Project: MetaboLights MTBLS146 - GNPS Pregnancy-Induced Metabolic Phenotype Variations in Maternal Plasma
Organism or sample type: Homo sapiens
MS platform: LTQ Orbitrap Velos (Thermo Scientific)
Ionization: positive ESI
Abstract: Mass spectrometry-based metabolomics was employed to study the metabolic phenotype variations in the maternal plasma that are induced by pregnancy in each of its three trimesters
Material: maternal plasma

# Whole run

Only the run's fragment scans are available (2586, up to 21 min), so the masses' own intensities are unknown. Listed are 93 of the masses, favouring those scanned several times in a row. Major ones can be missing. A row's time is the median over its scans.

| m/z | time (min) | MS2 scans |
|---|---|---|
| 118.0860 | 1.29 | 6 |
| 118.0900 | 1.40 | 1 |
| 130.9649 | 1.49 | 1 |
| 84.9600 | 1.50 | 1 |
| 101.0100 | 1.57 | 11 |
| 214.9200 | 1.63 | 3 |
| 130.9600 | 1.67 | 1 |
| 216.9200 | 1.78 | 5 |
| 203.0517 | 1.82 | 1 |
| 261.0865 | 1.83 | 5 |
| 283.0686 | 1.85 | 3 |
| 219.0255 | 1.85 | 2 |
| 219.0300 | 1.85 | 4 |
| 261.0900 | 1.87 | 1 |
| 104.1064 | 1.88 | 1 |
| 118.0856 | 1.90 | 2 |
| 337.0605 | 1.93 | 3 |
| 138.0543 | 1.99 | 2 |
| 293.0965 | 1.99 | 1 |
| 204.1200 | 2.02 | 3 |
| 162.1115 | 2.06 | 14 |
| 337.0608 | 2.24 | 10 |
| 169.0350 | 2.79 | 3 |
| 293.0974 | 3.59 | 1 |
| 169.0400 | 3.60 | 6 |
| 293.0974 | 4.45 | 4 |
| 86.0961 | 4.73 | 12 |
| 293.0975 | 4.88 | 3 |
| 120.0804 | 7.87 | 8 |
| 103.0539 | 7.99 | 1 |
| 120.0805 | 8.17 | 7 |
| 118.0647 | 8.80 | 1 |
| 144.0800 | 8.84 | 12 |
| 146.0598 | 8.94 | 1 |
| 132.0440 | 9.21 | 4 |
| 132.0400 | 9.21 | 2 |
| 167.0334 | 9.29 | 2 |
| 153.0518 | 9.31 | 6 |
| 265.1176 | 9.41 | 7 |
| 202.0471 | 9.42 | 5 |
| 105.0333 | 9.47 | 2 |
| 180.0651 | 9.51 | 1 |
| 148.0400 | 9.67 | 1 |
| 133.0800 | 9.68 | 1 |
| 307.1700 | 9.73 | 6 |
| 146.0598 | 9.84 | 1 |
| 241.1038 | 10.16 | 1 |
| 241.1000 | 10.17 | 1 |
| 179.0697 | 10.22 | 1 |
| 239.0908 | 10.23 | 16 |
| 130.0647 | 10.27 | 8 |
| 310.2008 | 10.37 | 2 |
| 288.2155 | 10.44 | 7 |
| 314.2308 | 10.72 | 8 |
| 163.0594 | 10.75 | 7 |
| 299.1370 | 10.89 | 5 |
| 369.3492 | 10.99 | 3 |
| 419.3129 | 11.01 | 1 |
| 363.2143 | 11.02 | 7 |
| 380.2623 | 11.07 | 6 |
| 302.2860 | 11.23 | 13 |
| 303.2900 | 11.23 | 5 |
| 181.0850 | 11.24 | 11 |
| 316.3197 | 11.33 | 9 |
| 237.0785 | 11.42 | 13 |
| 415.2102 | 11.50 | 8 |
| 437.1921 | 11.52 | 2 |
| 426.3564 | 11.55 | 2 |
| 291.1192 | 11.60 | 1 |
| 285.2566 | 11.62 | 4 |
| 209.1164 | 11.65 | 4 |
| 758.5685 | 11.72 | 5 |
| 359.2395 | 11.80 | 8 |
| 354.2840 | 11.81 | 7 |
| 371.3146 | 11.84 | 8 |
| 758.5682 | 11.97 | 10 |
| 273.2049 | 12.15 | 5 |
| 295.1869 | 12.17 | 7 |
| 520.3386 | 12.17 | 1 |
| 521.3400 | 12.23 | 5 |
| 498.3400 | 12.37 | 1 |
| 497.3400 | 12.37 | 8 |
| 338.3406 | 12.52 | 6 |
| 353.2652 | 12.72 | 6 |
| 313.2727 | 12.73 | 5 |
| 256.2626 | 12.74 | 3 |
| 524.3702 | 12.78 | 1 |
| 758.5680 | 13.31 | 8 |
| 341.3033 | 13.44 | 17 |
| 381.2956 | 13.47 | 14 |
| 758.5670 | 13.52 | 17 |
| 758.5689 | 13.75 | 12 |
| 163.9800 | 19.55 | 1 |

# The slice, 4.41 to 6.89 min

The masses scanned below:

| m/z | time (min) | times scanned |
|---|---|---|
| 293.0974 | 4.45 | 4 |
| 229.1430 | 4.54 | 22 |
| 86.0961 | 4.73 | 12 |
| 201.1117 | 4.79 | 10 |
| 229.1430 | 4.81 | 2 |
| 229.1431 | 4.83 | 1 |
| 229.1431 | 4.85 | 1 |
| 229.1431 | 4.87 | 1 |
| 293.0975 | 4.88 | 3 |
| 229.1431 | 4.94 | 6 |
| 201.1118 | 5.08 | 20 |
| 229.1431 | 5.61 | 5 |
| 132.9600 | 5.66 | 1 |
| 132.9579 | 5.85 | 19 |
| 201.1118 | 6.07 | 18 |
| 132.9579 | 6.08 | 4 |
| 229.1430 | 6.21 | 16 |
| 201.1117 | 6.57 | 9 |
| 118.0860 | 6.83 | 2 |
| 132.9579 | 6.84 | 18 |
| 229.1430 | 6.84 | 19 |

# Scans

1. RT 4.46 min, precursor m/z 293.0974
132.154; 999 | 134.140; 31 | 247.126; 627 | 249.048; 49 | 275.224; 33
Ion formula probably C10H17N2O8+. This ion alone may not settle the call. Much of the strong signal is not assigned to this ion.

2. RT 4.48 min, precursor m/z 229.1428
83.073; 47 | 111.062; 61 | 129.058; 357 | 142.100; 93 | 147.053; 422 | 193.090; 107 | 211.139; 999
Ion formula probably C12H21O4+. A better scan would help confirm this. Much of the strong signal is not assigned to this ion.

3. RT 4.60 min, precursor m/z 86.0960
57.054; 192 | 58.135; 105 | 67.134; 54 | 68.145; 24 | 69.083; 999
Ion formula probably C5H12N+. A better scan would help confirm this. Much of the strong signal is not assigned to this ion.

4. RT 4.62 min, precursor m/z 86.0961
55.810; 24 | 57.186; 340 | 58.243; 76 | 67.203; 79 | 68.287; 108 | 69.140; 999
Ion formula probably C5H12N+. A better scan would help confirm this. Much of the strong signal is not assigned to this ion.

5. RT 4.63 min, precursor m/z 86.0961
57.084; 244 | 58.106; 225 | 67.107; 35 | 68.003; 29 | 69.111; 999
Ion formula probably C5H12N+. A better scan would help confirm this. Much of the strong signal is not assigned to this ion.

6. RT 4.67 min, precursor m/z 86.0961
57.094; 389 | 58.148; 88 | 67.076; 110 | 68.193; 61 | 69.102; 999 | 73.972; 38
Ion formula probably C5H12N+. A better scan would help confirm this. Much of the strong signal is not assigned to this ion.

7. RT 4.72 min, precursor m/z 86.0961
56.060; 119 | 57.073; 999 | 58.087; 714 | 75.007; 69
Ion formula probably C5H12N+. A better scan would help confirm this. Much of the strong signal is not assigned to this ion.

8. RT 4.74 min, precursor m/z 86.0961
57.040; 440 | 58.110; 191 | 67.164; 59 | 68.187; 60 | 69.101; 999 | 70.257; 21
Composition C5H12N+; not identified further. A better scan would help confirm this. Much of the strong signal is not assigned to this ion.

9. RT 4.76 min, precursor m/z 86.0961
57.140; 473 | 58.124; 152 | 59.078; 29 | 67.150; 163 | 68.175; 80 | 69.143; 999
Composition C5H12N+; not identified further. A better scan would help confirm this. Much of the strong signal is not assigned to this ion.

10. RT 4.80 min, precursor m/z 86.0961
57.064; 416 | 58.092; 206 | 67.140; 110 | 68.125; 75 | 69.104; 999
Ion formula probably C5H12N+. A better scan would help confirm this. Much of the strong signal is not assigned to this ion.

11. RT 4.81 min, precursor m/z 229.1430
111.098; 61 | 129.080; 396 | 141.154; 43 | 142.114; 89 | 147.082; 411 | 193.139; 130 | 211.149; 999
Ion formula probably C12H21O4+. A better scan would help confirm this. Much of the strong signal is not assigned to this ion.

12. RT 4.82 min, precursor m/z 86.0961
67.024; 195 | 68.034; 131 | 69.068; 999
Composition C5H12N+; not identified further. A better scan would help confirm this.

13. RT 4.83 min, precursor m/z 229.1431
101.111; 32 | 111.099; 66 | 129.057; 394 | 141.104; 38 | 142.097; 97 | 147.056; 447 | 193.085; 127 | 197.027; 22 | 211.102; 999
Composition C12H21O4+; not identified further. A better scan would help confirm this. Much of the strong signal is not assigned to this ion.

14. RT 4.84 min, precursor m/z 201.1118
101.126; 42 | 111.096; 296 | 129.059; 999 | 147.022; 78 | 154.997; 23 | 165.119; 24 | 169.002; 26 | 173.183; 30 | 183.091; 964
Ion formula probably C10H17O4+. A better scan would help confirm this. Much of the strong signal is not assigned to this ion.

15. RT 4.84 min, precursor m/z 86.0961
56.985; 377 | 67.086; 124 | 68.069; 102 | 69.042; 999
Ion formula probably C5H12N+. A better scan would help confirm this. Much of the strong signal is not assigned to this ion.

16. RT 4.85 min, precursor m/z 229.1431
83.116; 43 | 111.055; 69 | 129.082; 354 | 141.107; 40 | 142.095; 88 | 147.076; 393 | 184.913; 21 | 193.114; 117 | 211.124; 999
Ion formula probably C12H21O4+. A better scan would help confirm this. Much of the strong signal is not assigned to this ion.

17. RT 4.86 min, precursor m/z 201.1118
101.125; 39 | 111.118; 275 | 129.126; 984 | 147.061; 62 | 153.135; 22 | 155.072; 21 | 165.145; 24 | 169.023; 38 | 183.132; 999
Ion formula probably C10H17O4+. A better scan would help confirm this. Confidence 0.78.
Peak assignments: 111.118 = C8H15+ (loss of C2H2O4); 129.126 = C8H17O+ (loss of C2O3)

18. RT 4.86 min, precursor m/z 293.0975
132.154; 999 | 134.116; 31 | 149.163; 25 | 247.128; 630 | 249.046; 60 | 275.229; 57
Ion formula probably C10H17N2O8+. This ion alone may not settle the call. Much of the strong signal is not assigned to this ion.

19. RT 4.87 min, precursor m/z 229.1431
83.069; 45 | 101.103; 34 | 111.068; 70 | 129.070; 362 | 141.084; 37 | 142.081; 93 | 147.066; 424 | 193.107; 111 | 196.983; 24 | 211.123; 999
Ion formula probably C12H21O4+. A better scan would help confirm this. Much of the strong signal is not assigned to this ion.

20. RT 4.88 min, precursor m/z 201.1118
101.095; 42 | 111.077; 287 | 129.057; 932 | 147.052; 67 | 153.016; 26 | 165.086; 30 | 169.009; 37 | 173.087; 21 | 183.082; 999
Ion formula probably C10H17O4+. A better scan would help confirm this. Much of the strong signal is not assigned to this ion.

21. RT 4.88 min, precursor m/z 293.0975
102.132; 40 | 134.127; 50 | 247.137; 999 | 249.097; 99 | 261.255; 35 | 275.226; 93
Ion formula probably C10H17N2O8+. This ion alone may not settle the call. Much of the strong signal is not assigned to this ion.

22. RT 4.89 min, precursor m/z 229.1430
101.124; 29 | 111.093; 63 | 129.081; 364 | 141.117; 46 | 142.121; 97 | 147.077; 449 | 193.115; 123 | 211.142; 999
Ion formula probably C12H21O4+. A better scan would help confirm this. Much of the strong signal is not assigned to this ion.

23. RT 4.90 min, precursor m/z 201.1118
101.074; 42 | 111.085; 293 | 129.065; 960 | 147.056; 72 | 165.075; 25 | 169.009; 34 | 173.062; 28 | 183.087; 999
Ion formula probably C10H17O4+. A better scan would help confirm this. Much of the strong signal is not assigned to this ion.

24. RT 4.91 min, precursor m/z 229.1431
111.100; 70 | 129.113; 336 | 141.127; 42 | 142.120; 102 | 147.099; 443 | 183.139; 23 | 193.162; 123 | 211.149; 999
Ion formula probably C12H21O4+. A better scan would help confirm this. Much of the strong signal is not assigned to this ion.

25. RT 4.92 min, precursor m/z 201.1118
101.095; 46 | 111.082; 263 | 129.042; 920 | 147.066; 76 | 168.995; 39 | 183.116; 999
Ion formula probably C10H17O4+. A better scan would help confirm this. Much of the strong signal is not assigned to this ion.

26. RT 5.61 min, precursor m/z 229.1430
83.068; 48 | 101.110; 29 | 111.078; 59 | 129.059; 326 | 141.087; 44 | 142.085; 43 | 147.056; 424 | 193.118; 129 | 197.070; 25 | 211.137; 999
Composition C12H21O4+; not identified further. A better scan would help confirm this. Much of the strong signal is not assigned to this ion.

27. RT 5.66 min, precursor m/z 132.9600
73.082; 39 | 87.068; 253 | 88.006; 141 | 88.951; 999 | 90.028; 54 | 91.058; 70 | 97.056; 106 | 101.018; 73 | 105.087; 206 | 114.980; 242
Likely inorganic or metal-containing ion. A better scan would help confirm this. Confidence 0.51.

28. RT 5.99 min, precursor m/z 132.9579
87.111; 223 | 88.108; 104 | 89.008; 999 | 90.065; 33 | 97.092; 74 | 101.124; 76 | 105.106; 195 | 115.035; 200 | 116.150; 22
Likely inorganic or metal-containing ion. A better scan would help confirm this. Confidence 0.70.

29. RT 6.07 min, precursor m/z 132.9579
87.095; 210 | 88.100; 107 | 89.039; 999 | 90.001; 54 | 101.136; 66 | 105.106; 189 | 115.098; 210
Likely inorganic or metal-containing ion. A better scan would help confirm this. Confidence 0.63.

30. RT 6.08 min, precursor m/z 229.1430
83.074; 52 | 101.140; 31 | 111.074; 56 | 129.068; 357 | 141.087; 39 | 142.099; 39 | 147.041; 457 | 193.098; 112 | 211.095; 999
Ion formula probably C12H21O4+. A better scan would help confirm this. Much of the strong signal is not assigned to this ion.

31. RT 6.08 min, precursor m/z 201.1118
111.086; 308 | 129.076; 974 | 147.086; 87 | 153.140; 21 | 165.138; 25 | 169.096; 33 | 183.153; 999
Ion formula probably C10H17O4+. A better scan would help confirm this. Much of the strong signal is not assigned to this ion.

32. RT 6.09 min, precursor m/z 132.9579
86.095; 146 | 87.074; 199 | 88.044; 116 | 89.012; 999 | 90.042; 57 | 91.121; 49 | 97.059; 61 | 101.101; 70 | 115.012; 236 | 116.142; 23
Likely inorganic or metal-containing ion. A better scan would help confirm this. Confidence 0.65.

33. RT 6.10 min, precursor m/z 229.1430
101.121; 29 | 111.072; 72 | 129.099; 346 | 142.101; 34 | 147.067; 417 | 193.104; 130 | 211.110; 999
Composition C12H21O4+; not identified further. A better scan would help confirm this. Much of the strong signal is not assigned to this ion.

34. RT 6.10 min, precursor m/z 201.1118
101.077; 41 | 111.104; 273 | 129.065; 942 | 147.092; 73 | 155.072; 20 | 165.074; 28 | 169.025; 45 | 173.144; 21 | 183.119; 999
Ion formula probably C10H17O4+. A better scan would help confirm this. Much of the strong signal is not assigned to this ion.

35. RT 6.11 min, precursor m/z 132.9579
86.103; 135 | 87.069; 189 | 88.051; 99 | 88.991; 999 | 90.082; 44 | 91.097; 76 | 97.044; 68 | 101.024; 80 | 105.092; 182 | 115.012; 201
Likely inorganic or metal-containing ion. A better scan would help confirm this. Confidence 0.68.

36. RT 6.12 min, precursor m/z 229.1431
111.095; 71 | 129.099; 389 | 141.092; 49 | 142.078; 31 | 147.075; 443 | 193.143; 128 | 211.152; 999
Ion formula probably C12H21O4+. A better scan would help confirm this. Much of the strong signal is not assigned to this ion.

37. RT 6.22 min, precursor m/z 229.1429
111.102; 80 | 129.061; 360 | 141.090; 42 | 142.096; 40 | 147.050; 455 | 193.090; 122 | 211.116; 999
Ion formula probably C12H21O4+. A better scan would help confirm this. Much of the strong signal is not assigned to this ion.

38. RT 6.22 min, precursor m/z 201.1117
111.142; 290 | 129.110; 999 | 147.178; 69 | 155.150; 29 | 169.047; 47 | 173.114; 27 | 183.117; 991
Ion formula probably C10H17O4+. A better scan would help confirm this. Much of the strong signal is not assigned to this ion.

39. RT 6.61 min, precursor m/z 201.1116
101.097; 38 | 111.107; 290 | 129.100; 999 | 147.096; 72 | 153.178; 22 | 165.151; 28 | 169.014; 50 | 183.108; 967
Ion formula probably C10H17O4+. A better scan would help confirm this. Much of the strong signal is not assigned to this ion.

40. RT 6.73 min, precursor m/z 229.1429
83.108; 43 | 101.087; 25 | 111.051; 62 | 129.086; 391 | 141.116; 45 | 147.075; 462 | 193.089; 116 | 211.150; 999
Ion formula probably C12H21O4+. A better scan would help confirm this. Much of the strong signal is not assigned to this ion.

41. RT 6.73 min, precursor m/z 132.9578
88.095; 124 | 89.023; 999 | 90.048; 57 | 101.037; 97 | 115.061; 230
Likely inorganic or metal-containing ion. A better scan would help confirm this. Confidence 0.72.

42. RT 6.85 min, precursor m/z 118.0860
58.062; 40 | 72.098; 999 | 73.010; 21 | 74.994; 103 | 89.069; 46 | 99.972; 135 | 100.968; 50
Ion formula probably C5H12NO2+. Much of the strong signal is not assigned to this ion.

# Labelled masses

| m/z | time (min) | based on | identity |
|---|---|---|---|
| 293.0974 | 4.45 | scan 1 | tentatively C10H17N2O8+ (the spectrum may be mixed) |
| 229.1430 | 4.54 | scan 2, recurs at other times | tentatively C12H21O4+ (the spectrum may be mixed) (perhaps background, or a peak's tail) |
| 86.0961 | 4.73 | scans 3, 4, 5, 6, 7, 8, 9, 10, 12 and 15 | tentatively C5H12N+ (the spectrum may be mixed) |
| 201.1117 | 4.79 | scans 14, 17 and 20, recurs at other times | tentatively C10H17O4+ (the spectrum may be mixed) (perhaps background, or a peak's tail) |
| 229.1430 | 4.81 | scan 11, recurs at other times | tentatively C12H21O4+ (the spectrum may be mixed) (perhaps background, or a peak's tail) |
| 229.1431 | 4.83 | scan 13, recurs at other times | probably C12H21O4+ (the spectrum may be mixed) (perhaps background, or a peak's tail) |
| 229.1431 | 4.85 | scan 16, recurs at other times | tentatively C12H21O4+ (the spectrum may be mixed) (perhaps background, or a peak's tail) |
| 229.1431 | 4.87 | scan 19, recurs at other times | tentatively C12H21O4+ (the spectrum may be mixed) (perhaps background, or a peak's tail) |
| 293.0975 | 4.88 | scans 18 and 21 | tentatively C10H17N2O8+ (the spectrum may be mixed) |
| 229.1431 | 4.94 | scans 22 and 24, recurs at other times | tentatively C12H21O4+ (the spectrum may be mixed) (perhaps background, or a peak's tail) |
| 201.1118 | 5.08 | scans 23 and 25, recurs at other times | tentatively C10H17O4+ (the spectrum may be mixed) (perhaps background, or a peak's tail) |
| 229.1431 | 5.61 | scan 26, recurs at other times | probably C12H21O4+ (the spectrum may be mixed) (perhaps background, or a peak's tail) |
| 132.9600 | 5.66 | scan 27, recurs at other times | probably an inorganic or metal-containing ion (perhaps background, or a peak's tail) |
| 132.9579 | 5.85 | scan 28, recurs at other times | probably an inorganic or metal-containing ion (perhaps background, or a peak's tail) |
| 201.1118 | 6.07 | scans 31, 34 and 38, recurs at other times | tentatively C10H17O4+ (the spectrum may be mixed) (perhaps background, or a peak's tail) |
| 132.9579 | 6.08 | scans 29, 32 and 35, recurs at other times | probably an inorganic or metal-containing ion (perhaps background, or a peak's tail) |
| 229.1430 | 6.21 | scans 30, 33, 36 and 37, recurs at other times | tentatively C12H21O4+ (the spectrum may be mixed) (perhaps background, or a peak's tail) |
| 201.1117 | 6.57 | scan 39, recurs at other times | tentatively C10H17O4+ (the spectrum may be mixed) (perhaps background, or a peak's tail) |
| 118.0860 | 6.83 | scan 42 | tentatively C5H12NO2+ (the spectrum may be mixed) |
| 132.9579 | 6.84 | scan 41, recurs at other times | probably an inorganic or metal-containing ion (perhaps background, or a peak's tail) |
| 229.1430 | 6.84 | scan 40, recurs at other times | tentatively C12H21O4+ (the spectrum may be mixed) (perhaps background, or a peak's tail) |